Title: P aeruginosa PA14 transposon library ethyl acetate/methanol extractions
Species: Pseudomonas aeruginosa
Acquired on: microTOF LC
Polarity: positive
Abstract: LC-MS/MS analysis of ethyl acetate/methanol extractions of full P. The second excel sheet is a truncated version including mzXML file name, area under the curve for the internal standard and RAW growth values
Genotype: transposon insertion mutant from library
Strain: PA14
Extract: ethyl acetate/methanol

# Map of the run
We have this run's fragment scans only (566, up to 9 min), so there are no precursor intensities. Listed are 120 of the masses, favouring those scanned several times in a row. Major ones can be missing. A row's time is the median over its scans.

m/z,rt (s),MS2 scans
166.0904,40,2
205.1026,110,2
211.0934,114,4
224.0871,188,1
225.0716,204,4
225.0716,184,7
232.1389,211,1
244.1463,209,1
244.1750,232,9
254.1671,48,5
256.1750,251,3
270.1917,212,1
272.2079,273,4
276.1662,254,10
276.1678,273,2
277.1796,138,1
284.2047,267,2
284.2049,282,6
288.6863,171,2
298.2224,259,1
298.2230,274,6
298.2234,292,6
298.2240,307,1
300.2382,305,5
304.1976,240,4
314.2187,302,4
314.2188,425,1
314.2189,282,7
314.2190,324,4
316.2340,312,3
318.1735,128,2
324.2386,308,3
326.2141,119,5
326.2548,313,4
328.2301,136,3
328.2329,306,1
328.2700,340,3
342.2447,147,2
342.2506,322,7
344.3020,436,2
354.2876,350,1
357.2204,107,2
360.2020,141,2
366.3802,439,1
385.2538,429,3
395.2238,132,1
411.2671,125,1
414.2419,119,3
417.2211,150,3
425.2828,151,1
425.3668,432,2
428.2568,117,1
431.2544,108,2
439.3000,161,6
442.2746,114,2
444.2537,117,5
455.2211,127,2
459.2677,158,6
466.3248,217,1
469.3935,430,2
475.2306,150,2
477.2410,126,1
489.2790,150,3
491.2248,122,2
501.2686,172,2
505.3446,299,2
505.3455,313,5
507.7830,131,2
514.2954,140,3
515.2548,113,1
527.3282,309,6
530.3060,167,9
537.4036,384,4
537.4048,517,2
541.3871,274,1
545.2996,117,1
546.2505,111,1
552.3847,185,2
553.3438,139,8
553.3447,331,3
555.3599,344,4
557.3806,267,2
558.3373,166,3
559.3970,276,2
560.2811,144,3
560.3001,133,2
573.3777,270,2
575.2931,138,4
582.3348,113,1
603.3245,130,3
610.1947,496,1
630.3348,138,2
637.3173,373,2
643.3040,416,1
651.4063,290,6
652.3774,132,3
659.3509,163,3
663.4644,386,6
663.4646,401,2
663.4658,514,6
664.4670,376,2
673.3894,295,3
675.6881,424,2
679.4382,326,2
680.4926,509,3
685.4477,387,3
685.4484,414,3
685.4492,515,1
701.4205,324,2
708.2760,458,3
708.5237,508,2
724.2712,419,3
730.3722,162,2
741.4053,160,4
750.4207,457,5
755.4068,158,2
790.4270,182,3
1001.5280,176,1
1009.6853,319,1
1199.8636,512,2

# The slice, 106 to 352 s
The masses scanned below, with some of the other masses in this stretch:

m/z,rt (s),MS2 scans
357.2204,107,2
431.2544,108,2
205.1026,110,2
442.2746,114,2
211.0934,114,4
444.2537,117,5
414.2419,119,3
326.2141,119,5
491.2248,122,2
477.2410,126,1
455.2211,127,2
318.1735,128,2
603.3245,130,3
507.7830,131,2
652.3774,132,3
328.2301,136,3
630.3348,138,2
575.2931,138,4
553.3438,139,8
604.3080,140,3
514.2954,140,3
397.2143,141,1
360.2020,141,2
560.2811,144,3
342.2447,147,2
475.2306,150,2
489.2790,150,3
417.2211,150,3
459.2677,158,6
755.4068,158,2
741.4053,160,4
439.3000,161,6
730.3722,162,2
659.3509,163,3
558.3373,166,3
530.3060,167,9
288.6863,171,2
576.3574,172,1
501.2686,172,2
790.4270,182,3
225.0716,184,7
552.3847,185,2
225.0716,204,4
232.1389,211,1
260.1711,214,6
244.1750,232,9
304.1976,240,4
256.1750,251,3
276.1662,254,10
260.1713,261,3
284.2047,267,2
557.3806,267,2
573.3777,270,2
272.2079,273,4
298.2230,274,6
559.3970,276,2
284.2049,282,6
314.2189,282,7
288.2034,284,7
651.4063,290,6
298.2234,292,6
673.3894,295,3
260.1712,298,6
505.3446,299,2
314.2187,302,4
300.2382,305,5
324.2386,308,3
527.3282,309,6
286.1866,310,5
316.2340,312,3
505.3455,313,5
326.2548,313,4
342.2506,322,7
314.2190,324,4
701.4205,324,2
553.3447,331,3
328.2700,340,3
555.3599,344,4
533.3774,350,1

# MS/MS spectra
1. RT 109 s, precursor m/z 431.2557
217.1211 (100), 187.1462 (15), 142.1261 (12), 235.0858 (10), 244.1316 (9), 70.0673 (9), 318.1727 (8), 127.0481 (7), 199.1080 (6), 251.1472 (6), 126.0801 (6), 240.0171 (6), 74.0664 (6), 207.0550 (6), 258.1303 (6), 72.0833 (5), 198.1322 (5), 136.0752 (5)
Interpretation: Ion formula probably C19H35N4O7+. A better scan would help confirm this. (p = 0.59).
Peak assignments:
  m/z 318.1727 C18H24NO4+
  m/z 258.1303 C7H20N3O7+ (C12H15N lost)
  m/z 244.1316 C10H18N3O4+ (C9H17NO3 lost)
  m/z 235.0858 C15H11N2O+
  m/z 217.1211 C14H17O2+
  m/z 207.0550 C13H7N2O+
  m/z 199.1080 C9H15N2O3+
  m/z 136.0752 C8H10NO+

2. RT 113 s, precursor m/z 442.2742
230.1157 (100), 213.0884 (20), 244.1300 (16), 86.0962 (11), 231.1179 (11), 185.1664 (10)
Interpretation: C20H36N5O6+; most likely C20H35N5O6 as [M+H]+. No structure assigned. (p = 0.84).
Peak assignments:
  m/z 244.1300 C10H18N3O4+ (C10H18N2O2 lost)
  m/z 185.1664 C10H21N2O+
  m/z 86.0962 C5H12N+
Candidates for C20H35N5O6 [M+H]+, with the chance of each:
  CCC(C)C(N)C(=O)NC(C(=O)N1CCCC1C(=O)NC(CC(N)=O)C(=O)O)C(C)C (in silico), p=6%
  CC(C)CC(N)C(=O)NC(C(=O)N1CCCC1C(=O)NC(CC(N)=O)C(=O)O)C(C)C (in silico), p=4%
  not listed, p=90%

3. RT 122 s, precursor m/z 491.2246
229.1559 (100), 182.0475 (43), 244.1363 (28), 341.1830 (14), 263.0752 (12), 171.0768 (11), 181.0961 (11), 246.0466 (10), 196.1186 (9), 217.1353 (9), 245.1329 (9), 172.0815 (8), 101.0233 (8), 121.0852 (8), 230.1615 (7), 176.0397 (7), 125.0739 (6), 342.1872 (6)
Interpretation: Ion formula probably C20H35N4O8S+. (p = 0.64).
Peak assignments:
  m/z 244.1363 C12H22NO2S+
  m/z 196.1186 C7H18NO5+
  m/z 182.0475 C5H12NO4S+
  m/z 181.0961 C9H13N2O2+
  m/z 171.0768 C7H11N2O3+
  m/z 121.0852 C5H13O3+
  m/z 101.0233 C4H5O3+

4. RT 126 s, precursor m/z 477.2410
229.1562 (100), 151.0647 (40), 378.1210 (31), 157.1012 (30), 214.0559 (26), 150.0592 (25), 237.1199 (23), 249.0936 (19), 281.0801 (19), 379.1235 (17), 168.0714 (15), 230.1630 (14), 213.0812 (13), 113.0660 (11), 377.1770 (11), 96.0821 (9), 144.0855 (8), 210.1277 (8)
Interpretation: C20H37N4O7S+; most likely C20H36N4O7S as [M+H]+. No structure assigned. A better scan would help confirm this. (p = 0.82).
Peak assignments:
  m/z 281.0801 C9H17N2O6S+ (C11H20N2O lost)
  m/z 237.1199 C7H17N4O5+
  m/z 157.1012 C12H13+
  m/z 150.0592 C5H12NO2S+
  m/z 144.0855 C7H14NS+
  m/z 96.0821 C6H10N+
Candidates for C20H36N4O7S [M+H]+, with the chance of each:
  CCC(C)C(NC(=O)C1CCCN1C(=O)C(CCS(C)=O)NC(=O)C(N)C(C)O)C(=O)O (in silico), p=7%
  CC(C)CC(NC(=O)C1CCCN1C(=O)C(CCS(C)=O)NC(=O)C(N)C(C)O)C(=O)O (in silico), p=3%
  not listed, p=90%

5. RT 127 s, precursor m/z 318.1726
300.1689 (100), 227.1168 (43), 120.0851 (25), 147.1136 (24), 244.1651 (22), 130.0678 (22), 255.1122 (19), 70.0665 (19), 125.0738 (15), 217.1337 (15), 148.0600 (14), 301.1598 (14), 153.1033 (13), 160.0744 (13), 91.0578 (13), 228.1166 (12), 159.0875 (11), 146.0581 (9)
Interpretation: Ion formula probably C18H24NO4+. A better scan would help confirm this. Much of the strong signal is not assigned to this ion.

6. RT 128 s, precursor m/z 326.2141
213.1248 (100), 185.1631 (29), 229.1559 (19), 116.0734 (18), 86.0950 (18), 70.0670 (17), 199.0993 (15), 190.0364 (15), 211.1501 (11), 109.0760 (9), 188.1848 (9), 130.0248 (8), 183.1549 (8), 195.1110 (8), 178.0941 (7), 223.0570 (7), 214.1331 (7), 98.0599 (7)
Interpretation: Ion formula probably C21H28NO2+. A better scan would help confirm this. (p = 0.69).
Peak assignments:
  m/z 213.1248 C15H17O+ (C6H11NO lost)
  m/z 211.1501 C16H19+ (C5H9NO2 lost)
  m/z 98.0599 C5H8NO+
  m/z 86.0950 C5H12N+
  m/z 70.0670 C4H8N+

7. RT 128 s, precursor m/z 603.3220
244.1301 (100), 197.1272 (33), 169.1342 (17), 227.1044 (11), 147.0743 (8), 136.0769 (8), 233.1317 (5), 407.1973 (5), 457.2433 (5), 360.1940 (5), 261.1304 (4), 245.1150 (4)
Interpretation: [M+H]+ of C29H42N6O8; probably CC(C)C(N)C(=O)N1CCCC1C(=O)NC(Cc1ccc(O)cc1)C(=O)N1CCCC1C(=O)NC(CCC(N)=O)C(=O)O or a near isomer. (p = 0.72). Likely class: Polypeptides. A better scan would help confirm this.
Peak assignments:
  m/z 407.1973 C24H27N2O4+ (C5H16N4O4 lost)
  m/z 244.1301 C10H18N3O4+
  m/z 233.1317 C18H17+
  m/z 197.1272 C10H17N2O2+
  m/z 169.1342 C9H17N2O+
  m/z 136.0769 C8H10NO+

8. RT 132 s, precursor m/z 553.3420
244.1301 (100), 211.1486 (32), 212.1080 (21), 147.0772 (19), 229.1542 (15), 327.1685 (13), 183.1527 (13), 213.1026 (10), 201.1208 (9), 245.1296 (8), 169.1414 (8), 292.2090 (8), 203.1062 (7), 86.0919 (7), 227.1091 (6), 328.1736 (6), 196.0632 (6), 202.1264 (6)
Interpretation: C26H45N6O7+; most likely C26H44N6O7 as [M+H]+. No structure assigned. A better scan would help confirm this. (p = 0.83).
Peak assignments:
  m/z 327.1685 C14H23N4O5+
  m/z 244.1301 C10H18N3O4+
  m/z 229.1542 C11H21N2O3+
  m/z 213.1026 C13H13N2O+
  m/z 212.1080 C14H14NO+
  m/z 211.1486 C16H19+
  m/z 147.0772 C5H11N2O3+

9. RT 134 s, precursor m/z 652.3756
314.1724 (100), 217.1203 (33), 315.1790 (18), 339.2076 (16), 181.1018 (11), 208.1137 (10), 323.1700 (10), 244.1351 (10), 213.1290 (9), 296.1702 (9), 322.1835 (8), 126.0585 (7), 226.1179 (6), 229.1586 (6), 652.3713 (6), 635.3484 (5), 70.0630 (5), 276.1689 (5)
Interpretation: C30H50N7O9+; most likely C30H49N7O9 as [M+H]+. No structure assigned. A better scan would help confirm this. (p = 0.81).
Peak assignments:
  m/z 652.3713 precursor
  m/z 229.1586 C16H21O+
  m/z 226.1179 C10H16N3O3+
  m/z 181.1018 C14H13+
Candidates for C30H49N7O9 [M+H]+, with the chance of each:
  CC(C)CC(NC(=O)C1CCCN1C(=O)C(N)CCC(N)=O)C(=O)N1CCCC1C(=O)N1CCCC1C(=O)NC(C(=O)O)C(C)O (in silico), p=11%
  not listed, p=89%

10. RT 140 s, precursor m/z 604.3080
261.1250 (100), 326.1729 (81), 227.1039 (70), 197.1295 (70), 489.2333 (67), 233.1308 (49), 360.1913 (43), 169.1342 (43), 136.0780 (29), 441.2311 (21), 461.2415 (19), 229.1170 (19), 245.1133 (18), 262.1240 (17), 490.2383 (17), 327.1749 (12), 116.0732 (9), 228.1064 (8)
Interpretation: [M+H]+ of C29H41N5O9; probably beta-casochemotide-1, CC(C)C(NC(=O)C1CCCN1C(=O)C(N)Cc1ccc(O)cc1)C(=O)NC(CCC(=O)O)C(=O)N1CCCC1C(=O)O or a near isomer. (p = 0.74). Likely class: Polypeptides.
Peak assignments:
  m/z 489.2333 C24H33N4O7+ (C5H9NO2 lost)
  m/z 262.1240 C18H16NO+
  m/z 245.1133 C10H17N2O5+
  m/z 229.1170 C10H17N2O4+
  m/z 197.1295 C10H17N2O2+
  m/z 169.1342 C9H17N2O+

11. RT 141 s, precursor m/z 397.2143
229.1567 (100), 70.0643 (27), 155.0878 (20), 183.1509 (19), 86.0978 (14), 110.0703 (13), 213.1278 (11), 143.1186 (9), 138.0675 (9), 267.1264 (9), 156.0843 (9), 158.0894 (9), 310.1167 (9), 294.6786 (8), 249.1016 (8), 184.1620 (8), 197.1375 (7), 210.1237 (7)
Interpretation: Ion formula probably C23H29N2O4+. This spectrum alone may not be enough to confirm it. (p = 0.54).
Peak assignments:
  m/z 249.1016 C16H13N2O+ (C7H16O3 lost)
  m/z 213.1278 C15H17O+ (C8H12N2O3 lost)
  m/z 183.1509 C10H19N2O+
  m/z 143.1186 C7H15N2O+
  m/z 86.0978 C5H12N+
  m/z 70.0643 C4H8N+

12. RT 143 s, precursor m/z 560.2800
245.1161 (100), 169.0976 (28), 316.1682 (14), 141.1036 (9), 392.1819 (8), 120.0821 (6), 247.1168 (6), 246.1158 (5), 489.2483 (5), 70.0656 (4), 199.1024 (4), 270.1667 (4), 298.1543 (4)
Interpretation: [M+H]+ of C27H37N5O8; probably CC(N)C(=O)N1CCCC1C(=O)NC(Cc1ccccc1)C(=O)N1CCCC1C(=O)NC(CCC(=O)O)C(=O)O or a near isomer. (p = 0.73).
Peak assignments:
  m/z 245.1161 C15H17O3+
  m/z 199.1024 C4H15N4O5+
  m/z 169.0976 C8H13N2O2+
  m/z 141.1036 C7H13N2O+
  m/z 120.0821 C8H10N+
  m/z 70.0656 C4H8N+

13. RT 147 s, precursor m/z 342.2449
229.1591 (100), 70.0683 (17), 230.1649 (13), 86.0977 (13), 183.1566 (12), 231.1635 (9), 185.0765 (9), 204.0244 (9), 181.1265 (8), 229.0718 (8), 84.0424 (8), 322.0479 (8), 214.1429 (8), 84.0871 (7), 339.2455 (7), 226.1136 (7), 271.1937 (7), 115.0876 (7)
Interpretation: Ion formula probably C22H32NO2+. A better scan would help confirm this. (p = 0.67).
Peak assignments:
  m/z 229.1591 C16H21O+ (C6H11NO lost)
  m/z 86.0977 C5H12N+

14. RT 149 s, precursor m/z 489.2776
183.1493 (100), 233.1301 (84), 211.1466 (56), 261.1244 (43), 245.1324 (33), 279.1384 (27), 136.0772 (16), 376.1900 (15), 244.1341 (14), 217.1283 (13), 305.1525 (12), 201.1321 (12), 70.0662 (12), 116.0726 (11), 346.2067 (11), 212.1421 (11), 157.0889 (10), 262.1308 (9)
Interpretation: Tentatively CC(C)CC(N)C(=O)N1CCCC1C(=O)NC(Cc1ccc(O)cc1)C(=O)N1CCCC1C(=O)O or a related isomer (C25H36N4O6, [M+H]+). (p = 0.52). Likely class: Polypeptides. A better scan would help confirm this.
Peak assignments:
  m/z 305.1525 C16H21N2O4+ (C9H16N2O2 lost)
  m/z 279.1384 C19H19O2+
  m/z 245.1324 C19H17+
  m/z 244.1341 C15H18NO2+
  m/z 217.1283 C8H17N4O3+
  m/z 212.1421 C15H18N+
  m/z 211.1466 C16H19+
  m/z 183.1493 C10H19N2O+
  m/z 136.0772 C8H10NO+
  m/z 70.0662 C4H8N+
Candidates for C25H36N4O6 [M+H]+, with the chance of each:
  CC(C)CC(N)C(=O)N1CCCC1C(=O)NC(Cc1ccc(O)cc1)C(=O)N1CCCC1C(=O)O, p=30%
  CCC(C)C(N)C(=O)N1CCCC1C(=O)NC(Cc1ccc(O)cc1)C(=O)N1CCCC1C(=O)O (in silico), p=5%
  not listed, p=65%

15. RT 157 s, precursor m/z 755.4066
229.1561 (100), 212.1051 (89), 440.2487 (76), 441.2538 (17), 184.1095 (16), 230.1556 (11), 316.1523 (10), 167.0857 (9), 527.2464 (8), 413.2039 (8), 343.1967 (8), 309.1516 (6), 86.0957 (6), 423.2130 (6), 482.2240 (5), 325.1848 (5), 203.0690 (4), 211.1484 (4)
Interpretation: C33H55N8O12+; most likely C33H54N8O12 as [M+H]+. No structure assigned. (p = 0.89).
Peak assignments:
  m/z 230.1556 C15H20NO+
  m/z 211.1484 C16H19+
  m/z 167.0857 C13H11+
  m/z 86.0957 C5H12N+

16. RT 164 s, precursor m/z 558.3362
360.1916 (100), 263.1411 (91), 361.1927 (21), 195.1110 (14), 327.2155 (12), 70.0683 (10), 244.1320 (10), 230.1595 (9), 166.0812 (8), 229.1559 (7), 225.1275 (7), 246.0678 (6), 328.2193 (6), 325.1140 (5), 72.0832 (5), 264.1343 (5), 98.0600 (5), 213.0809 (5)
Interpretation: Ion formula probably C29H44N5O6+. A better scan would help confirm this. (p = 0.70).
Peak assignments:
  m/z 325.1140 C13H17N4O6+
  m/z 264.1343 C13H18N3O3+
  m/z 246.0678 C15H8N3O+
  m/z 230.1595 C9H20N5O2+
  m/z 225.1275 C16H17O+
  m/z 213.0809 C4H13N4O6+
  m/z 166.0812 C4H12N3O4+
  m/z 98.0600 C5H8NO+
Candidates for C29H43N5O6 [M+H]+, with the chance of each:
  CC(C)C(N)C(=O)NC(C(=O)N1CCCC1C(=O)N1CCCC1C(=O)NC(Cc1ccccc1)C(=O)O)C(C)C, p=49%
  not listed, p=51%

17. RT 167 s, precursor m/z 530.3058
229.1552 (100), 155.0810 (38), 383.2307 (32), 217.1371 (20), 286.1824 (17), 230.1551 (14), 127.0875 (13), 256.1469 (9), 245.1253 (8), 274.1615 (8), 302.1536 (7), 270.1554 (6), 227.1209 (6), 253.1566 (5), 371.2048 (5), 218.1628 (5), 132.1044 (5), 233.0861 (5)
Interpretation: Tentatively CCC(C)C(NC(=O)C1CCCN1C(=O)CNC(=O)C1CCCN1C(=O)C(N)Cc1ccccc1)C(=O)O or a related isomer (C27H39N5O6, [M+H]+). (p = 0.52). Likely class: Polypeptides.
Peak assignments:
  m/z 286.1824 C18H24NO2+
  m/z 274.1615 C20H20N+
  m/z 270.1554 C11H20N5O3+
  m/z 256.1469 C15H18N3O+
  m/z 245.1253 C9H17N4O4+
  m/z 233.0861 C7H13N4O5+
  m/z 230.1551 C15H20NO+
  m/z 229.1552 C11H21N2O3+
  m/z 155.0810 C7H11N2O2+
  m/z 127.0875 C6H11N2O+
Candidates for C27H39N5O6 [M+H]+, with the chance of each:
  CCC(C)C(NC(=O)C1CCCN1C(=O)CNC(=O)C1CCCN1C(=O)C(N)Cc1ccccc1)C(=O)O, p=36%
  CC(C)CC(NC(=O)C1CCCN1C(=O)CNC(=O)C1CCCN1C(=O)C(N)Cc1ccccc1)C(=O)O (in silico), p=8%
  CCC(C)C(NC(=O)C1CCCN1C(=O)C(Cc1ccccc1)NC(=O)C1CCCN1C(=O)CN)C(=O)O, p=4%
  not listed, p=52%

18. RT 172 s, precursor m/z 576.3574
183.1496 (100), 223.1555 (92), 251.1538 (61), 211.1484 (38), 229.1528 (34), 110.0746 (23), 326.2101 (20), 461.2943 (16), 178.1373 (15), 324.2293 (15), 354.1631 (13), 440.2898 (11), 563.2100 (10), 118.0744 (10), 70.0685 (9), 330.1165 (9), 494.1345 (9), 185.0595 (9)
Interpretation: C28H46N7O6+; most likely C28H45N7O6 as [M+H]+. No structure assigned. (p = 0.89). Likely class: Polypeptides. A better scan would help confirm this.
Peak assignments:
  m/z 354.1631 C16H24N3O6+
  m/z 251.1538 C17H19N2+
  m/z 229.1528 C11H21N2O3+
  m/z 211.1484 C16H19+
  m/z 185.0595 C12H9O2+
  m/z 183.1496 C10H19N2O+

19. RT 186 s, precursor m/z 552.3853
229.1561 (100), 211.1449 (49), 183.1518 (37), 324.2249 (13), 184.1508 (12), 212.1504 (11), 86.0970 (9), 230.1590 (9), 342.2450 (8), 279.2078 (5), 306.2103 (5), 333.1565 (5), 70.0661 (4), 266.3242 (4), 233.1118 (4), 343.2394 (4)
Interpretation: C28H50N5O6+; most likely C28H49N5O6 as [M+H]+. No structure assigned. (p = 0.77).
Peak assignments:
  m/z 342.2450 C22H32NO2+
  m/z 306.2103 C12H28N5O4+
  m/z 233.1118 C9H17N2O5+
  m/z 211.1449 C11H19N2O2+
  m/z 86.0970 C5H12N+
  m/z 70.0661 C4H8N+
Candidates for C28H49N5O6 [M+H]+, with the chance of each:
  CC(C)CC(N)C(=O)N1CCCC1C(=O)NC(CC(C)C)C(=O)N1CCCC1C(=O)NC(CC(C)C)C(=O)O, p=15%
  CCC(C)C(N)C(=O)N1CCCC1C(=O)NC(C(=O)N1CCCC1C(=O)NC(C(=O)O)C(C)CC)C(C)CC (in silico), p=3%
  not listed, p=82%

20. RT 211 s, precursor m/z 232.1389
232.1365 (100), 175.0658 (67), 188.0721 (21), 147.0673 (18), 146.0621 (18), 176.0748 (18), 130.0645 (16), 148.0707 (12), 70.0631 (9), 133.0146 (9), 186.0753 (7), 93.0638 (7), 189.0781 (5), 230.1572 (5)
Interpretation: Reads as calcium adduct ion (CaC13H22N+). A better scan would help confirm this. (p = 0.58)

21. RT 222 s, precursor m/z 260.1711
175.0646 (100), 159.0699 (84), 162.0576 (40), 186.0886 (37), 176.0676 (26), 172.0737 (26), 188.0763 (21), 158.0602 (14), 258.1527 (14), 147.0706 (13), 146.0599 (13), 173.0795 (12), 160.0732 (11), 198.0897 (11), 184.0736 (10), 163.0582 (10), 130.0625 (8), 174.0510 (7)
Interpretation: Reads as calcium adduct ion (CaC15H26N+). (p = 0.82)

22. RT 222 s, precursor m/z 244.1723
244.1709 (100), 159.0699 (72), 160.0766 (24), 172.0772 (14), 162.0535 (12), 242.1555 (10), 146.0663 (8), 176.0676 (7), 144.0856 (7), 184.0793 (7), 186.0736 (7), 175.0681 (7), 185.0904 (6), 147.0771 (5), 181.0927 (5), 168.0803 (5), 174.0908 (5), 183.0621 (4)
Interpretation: Ion formula probably C16H22NO+. A better scan would help confirm this.

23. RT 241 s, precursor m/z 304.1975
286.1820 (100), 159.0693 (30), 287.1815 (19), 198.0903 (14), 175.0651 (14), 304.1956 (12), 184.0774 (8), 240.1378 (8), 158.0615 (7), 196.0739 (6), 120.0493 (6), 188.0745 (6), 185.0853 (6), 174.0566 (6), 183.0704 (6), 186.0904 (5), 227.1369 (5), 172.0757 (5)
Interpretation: Reads as calcium adduct ion (CaC17H30NO+). (p = 0.57)

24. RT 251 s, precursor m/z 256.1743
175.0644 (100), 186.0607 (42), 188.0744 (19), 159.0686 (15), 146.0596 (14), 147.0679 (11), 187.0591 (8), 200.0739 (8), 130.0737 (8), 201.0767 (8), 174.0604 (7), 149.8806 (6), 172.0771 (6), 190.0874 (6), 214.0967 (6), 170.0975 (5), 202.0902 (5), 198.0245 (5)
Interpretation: Reads as calcium adduct ion (CaC13H28O2+). (p = 0.89)

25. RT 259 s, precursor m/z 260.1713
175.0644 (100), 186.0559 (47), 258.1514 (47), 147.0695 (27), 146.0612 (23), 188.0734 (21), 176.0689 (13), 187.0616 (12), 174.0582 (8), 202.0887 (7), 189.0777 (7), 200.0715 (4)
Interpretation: Reads as calcium adduct ion (CaC15H26N+). A better scan would help confirm this. (p = 0.72)

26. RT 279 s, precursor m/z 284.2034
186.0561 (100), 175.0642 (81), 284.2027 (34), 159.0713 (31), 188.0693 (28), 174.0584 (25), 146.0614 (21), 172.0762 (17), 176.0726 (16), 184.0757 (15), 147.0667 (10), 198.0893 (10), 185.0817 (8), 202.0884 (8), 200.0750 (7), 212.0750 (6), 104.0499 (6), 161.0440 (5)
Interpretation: Ion formula probably C19H26NO+. A better scan would help confirm this. Much of the strong signal is not assigned to this ion.

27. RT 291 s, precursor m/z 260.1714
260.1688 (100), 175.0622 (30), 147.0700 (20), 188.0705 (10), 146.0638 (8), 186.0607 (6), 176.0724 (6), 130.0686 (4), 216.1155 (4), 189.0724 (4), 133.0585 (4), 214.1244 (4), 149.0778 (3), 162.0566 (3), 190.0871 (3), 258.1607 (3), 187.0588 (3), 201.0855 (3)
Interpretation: Reads as calcium adduct ion (CaC15H26N+). A better scan would help confirm this. (p = 0.66)

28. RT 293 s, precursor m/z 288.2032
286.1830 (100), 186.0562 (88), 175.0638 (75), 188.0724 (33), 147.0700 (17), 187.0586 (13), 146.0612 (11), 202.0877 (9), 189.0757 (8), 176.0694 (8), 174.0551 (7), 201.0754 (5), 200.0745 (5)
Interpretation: Reads as calcium adduct ion (CaC17H30N+). (p = 0.56)

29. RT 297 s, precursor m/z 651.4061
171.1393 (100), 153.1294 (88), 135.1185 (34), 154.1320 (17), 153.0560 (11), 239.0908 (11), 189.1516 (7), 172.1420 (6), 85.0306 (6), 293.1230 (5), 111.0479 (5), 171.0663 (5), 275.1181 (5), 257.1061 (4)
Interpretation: Tentatively Rha-Rha-C10-C10, CCCCCCCC(CC(=O)O)OC(=O)CC(CCCCCCC)OC1OC(C)C(O)C(O)C1OC1OC(C)C(O)C(O)C1O or a related isomer (C32H58O13, [M+H]+). (p = 0.50). Likely class: Fatty Acyls.
Peak assignments:
  m/z 293.1230 C12H21O8+
  m/z 239.0908 C12H15O5+
  m/z 171.1393 C10H19O2+
  m/z 171.0663 C8H11O4+
  m/z 153.0560 C8H9O3+
  m/z 135.1185 C10H15+

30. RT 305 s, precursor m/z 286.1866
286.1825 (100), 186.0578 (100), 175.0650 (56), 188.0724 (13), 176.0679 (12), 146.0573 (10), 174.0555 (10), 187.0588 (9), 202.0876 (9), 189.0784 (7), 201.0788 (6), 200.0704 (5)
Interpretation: Reads as calcium adduct ion (CaC15H29NNa+). (p = 0.79)

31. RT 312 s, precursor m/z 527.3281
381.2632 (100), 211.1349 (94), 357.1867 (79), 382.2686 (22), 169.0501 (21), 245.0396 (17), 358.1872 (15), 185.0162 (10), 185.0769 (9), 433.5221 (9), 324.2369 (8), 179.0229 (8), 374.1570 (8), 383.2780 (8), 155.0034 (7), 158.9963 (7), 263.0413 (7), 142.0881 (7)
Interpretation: Tentatively Rha-C10-C10, CCCCCCCC(CC(=O)O)OC(=O)CC(CCCCCCC)OC1OC(C)C(O)C(O)C1O or a related isomer (C26H48O9, [M+Na]+). (p = 0.68). Likely class: Fatty Acyls.
Peak assignments:
  m/z 211.1349 C12H19O3+
  m/z 185.0769 C7H14NaO4+
  m/z 169.0501 C8H9O4+

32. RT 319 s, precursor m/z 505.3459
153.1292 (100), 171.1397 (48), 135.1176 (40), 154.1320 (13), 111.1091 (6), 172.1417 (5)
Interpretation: Elutes with scan 31, and together they fit one molecule, C26H48O9, as [M+Na]+ there and [M+H]+ here. [M+H]+ of C26H48O9; probably Rha-C10-C10, CCCCCCCC(CC(=O)O)OC(=O)CC(CCCCCCC)OC1OC(C)C(O)C(O)C1O or a near isomer. (p = 0.80). Likely class: Fatty Acyls.
Peak assignments:
  m/z 171.1397 C10H19O2+
  m/z 153.1292 C10H17O+
  m/z 135.1176 C10H15+

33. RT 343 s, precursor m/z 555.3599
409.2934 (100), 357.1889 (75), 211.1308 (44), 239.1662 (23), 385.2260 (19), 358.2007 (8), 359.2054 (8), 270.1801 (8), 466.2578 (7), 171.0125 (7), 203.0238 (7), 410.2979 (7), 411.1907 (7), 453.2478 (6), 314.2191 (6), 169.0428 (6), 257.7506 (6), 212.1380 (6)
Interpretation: Tentatively CCCCCCCCCC(CC(=O)O)OC(=O)CC(CCCCCCC)OC1OC(C)C(O)C(O)C1O or a related isomer (C28H52O9, [M+Na]+). (p = 0.51).
Peak assignments:
  m/z 453.2478 C22H38NaO8+ (C6H14O lost)
  m/z 409.2934 C22H42NaO5+ (C6H10O4 lost)
  m/z 385.2260 C20H33O7+
  m/z 239.1662 C14H23O3+
Candidates for C28H52O9 [M+Na]+, with the chance of each:
  CCCCCCCCCC(CC(=O)O)OC(=O)CC(CCCCCCC)OC1OC(C)C(O)C(O)C1O, p=41%
  CCCCCCCCCC(CC(=O)OC(CCCCCCC)CC(=O)O)OC1OC(C)C(O)C(O)C1O, p=14%
  not listed, p=45%

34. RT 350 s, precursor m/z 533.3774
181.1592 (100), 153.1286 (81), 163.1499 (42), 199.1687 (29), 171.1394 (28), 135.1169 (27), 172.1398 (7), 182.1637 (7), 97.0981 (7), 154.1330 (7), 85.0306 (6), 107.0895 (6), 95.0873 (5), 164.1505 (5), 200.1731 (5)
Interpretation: Tentatively CCCCCCCCCC(CC(=O)OC(CCCCCCC)CC(=O)O)OC1OC(C)C(O)C(O)C1O or a related isomer (C28H52O9, [M+H]+). (p = 0.52). Likely class: Fatty Acyls.
Peak assignments:
  m/z 199.1687 C12H23O2+
  m/z 181.1592 C12H21O+
  m/z 171.1394 C10H19O2+
  m/z 163.1499 C12H19+
  m/z 153.1286 C10H17O+
  m/z 135.1169 C10H15+
  m/z 95.0873 C7H11+
Candidates for C28H52O9 [M+H]+, with the chance of each:
  CCCCCCCCCC(CC(=O)OC(CCCCCCC)CC(=O)O)OC1OC(C)C(O)C(O)C1O, p=26%
  CCCCCCCCCC(CC(=O)O)OC(=O)CC(CCCCCCC)OC1OC(C)C(O)C(O)C1O, p=18%
  not listed, p=56%

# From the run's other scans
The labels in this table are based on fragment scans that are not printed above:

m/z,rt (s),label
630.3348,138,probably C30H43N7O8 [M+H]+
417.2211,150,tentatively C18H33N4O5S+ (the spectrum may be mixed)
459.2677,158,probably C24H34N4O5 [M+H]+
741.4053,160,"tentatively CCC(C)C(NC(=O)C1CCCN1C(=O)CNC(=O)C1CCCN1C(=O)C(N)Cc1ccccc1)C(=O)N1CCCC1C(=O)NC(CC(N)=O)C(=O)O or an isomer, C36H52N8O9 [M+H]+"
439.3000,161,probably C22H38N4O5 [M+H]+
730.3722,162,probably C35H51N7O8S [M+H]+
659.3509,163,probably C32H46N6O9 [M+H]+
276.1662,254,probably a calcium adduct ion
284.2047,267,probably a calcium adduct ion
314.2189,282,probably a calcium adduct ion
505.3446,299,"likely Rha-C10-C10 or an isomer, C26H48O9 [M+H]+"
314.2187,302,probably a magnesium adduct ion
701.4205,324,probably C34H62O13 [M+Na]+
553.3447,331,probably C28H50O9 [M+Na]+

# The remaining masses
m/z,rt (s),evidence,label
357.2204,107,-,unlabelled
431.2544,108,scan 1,tentatively C19H35N4O7+
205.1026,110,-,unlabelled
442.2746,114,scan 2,probably C20H35N5O6 [M+H]+
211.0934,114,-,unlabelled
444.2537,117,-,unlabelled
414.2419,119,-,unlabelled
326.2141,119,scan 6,tentatively C21H28NO2+
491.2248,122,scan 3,tentatively C20H35N4O8S+
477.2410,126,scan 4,probably C20H36N4O7S [M+H]+
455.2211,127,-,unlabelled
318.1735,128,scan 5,tentatively C18H24NO4+ (the spectrum may be mixed)
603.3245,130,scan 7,"likely CC(C)C(N)C(=O)N1CCCC1C(=O)NC(Cc1ccc(O)cc1)C(=O)N1CCCC1C(=O)NC(CCC(N)=O)C(=O)O or an isomer, C29H42N6O8 [M+H]+"
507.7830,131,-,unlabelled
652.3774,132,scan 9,probably C30H49N7O9 [M+H]+
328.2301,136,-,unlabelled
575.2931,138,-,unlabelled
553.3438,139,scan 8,probably C26H44N6O7 [M+H]+
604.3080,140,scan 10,"likely beta-casochemotide-1 or an isomer, C29H41N5O9 [M+H]+"
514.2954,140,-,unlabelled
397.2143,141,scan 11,tentatively C23H29N2O4+
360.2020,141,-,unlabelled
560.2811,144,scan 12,"likely CC(N)C(=O)N1CCCC1C(=O)NC(Cc1ccccc1)C(=O)N1CCCC1C(=O)NC(CCC(=O)O)C(=O)O or an isomer, C27H37N5O8 [M+H]+"
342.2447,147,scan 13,tentatively C22H32NO2+
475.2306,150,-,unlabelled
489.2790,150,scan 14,"tentatively CC(C)CC(N)C(=O)N1CCCC1C(=O)NC(Cc1ccc(O)cc1)C(=O)N1CCCC1C(=O)O or an isomer, C25H36N4O6 [M+H]+"
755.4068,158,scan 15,probably C33H54N8O12 [M+H]+
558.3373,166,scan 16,tentatively C29H44N5O6+
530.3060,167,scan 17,"tentatively CCC(C)C(NC(=O)C1CCCN1C(=O)CNC(=O)C1CCCN1C(=O)C(N)Cc1ccccc1)C(=O)O or an isomer, C27H39N5O6 [M+H]+"
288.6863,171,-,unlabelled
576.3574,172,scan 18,probably C28H45N7O6 [M+H]+
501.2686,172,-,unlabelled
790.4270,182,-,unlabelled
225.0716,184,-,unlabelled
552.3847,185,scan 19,probably C28H49N5O6 [M+H]+
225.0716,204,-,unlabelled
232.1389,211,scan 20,probably a calcium adduct ion
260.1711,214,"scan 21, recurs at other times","probably a calcium adduct ion (perhaps background, or a peak's tail)"
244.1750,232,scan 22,tentatively C16H22NO+
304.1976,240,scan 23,probably a calcium adduct ion
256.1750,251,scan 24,probably a calcium adduct ion
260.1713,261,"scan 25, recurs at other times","probably a calcium adduct ion (perhaps background, or a peak's tail)"
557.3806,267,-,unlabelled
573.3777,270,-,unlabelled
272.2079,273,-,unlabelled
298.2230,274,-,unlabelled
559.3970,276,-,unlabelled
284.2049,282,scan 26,tentatively C19H26NO+ (the spectrum may be mixed)
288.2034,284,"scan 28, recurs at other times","probably a calcium adduct ion (perhaps background, or a peak's tail)"
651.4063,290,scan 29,"tentatively Rha-Rha-C10-C10 or an isomer, C32H58O13 [M+H]+"
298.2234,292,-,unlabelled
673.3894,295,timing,probably [M+Na]+ of the molecule that gives 651.4063 (tentatively Rha-Rha-C10-C10 or an isomer)
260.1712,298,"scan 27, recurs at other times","probably a calcium adduct ion (perhaps background, or a peak's tail)"
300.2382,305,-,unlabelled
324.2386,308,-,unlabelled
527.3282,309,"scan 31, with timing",probably [M+Na]+ of the molecule that gives 505.3455 (likely Rha-C10-C10 or an isomer)
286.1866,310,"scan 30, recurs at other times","probably a calcium adduct ion (perhaps background, or a peak's tail)"
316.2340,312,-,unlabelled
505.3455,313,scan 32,"likely Rha-C10-C10 or an isomer, C26H48O9 [M+H]+"
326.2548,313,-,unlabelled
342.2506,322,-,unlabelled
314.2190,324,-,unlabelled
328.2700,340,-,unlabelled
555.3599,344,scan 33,"tentatively CCCCCCCCCC(CC(=O)O)OC(=O)CC(CCCCCCC)OC1OC(C)C(O)C(O)C1O or an isomer, C28H52O9 [M+Na]+"
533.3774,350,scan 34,"tentatively CCCCCCCCCC(CC(=O)OC(CCCCCCC)CC(=O)O)OC1OC(C)C(O)C(O)C1O or an isomer, C28H52O9 [M+H]+"

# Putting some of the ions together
- At 290 s, 2 masses probably come from one molecule, tentatively Rha-Rha-C10-C10 or an isomer (C32H58O13): 651.4063 [M+H]+ and 673.3894 [M+Na]+.
- At 313 s, 2 masses probably come from one molecule, likely Rha-C10-C10 or an isomer (C26H48O9): 505.3455 [M+H]+ and 527.3282 [M+Na]+.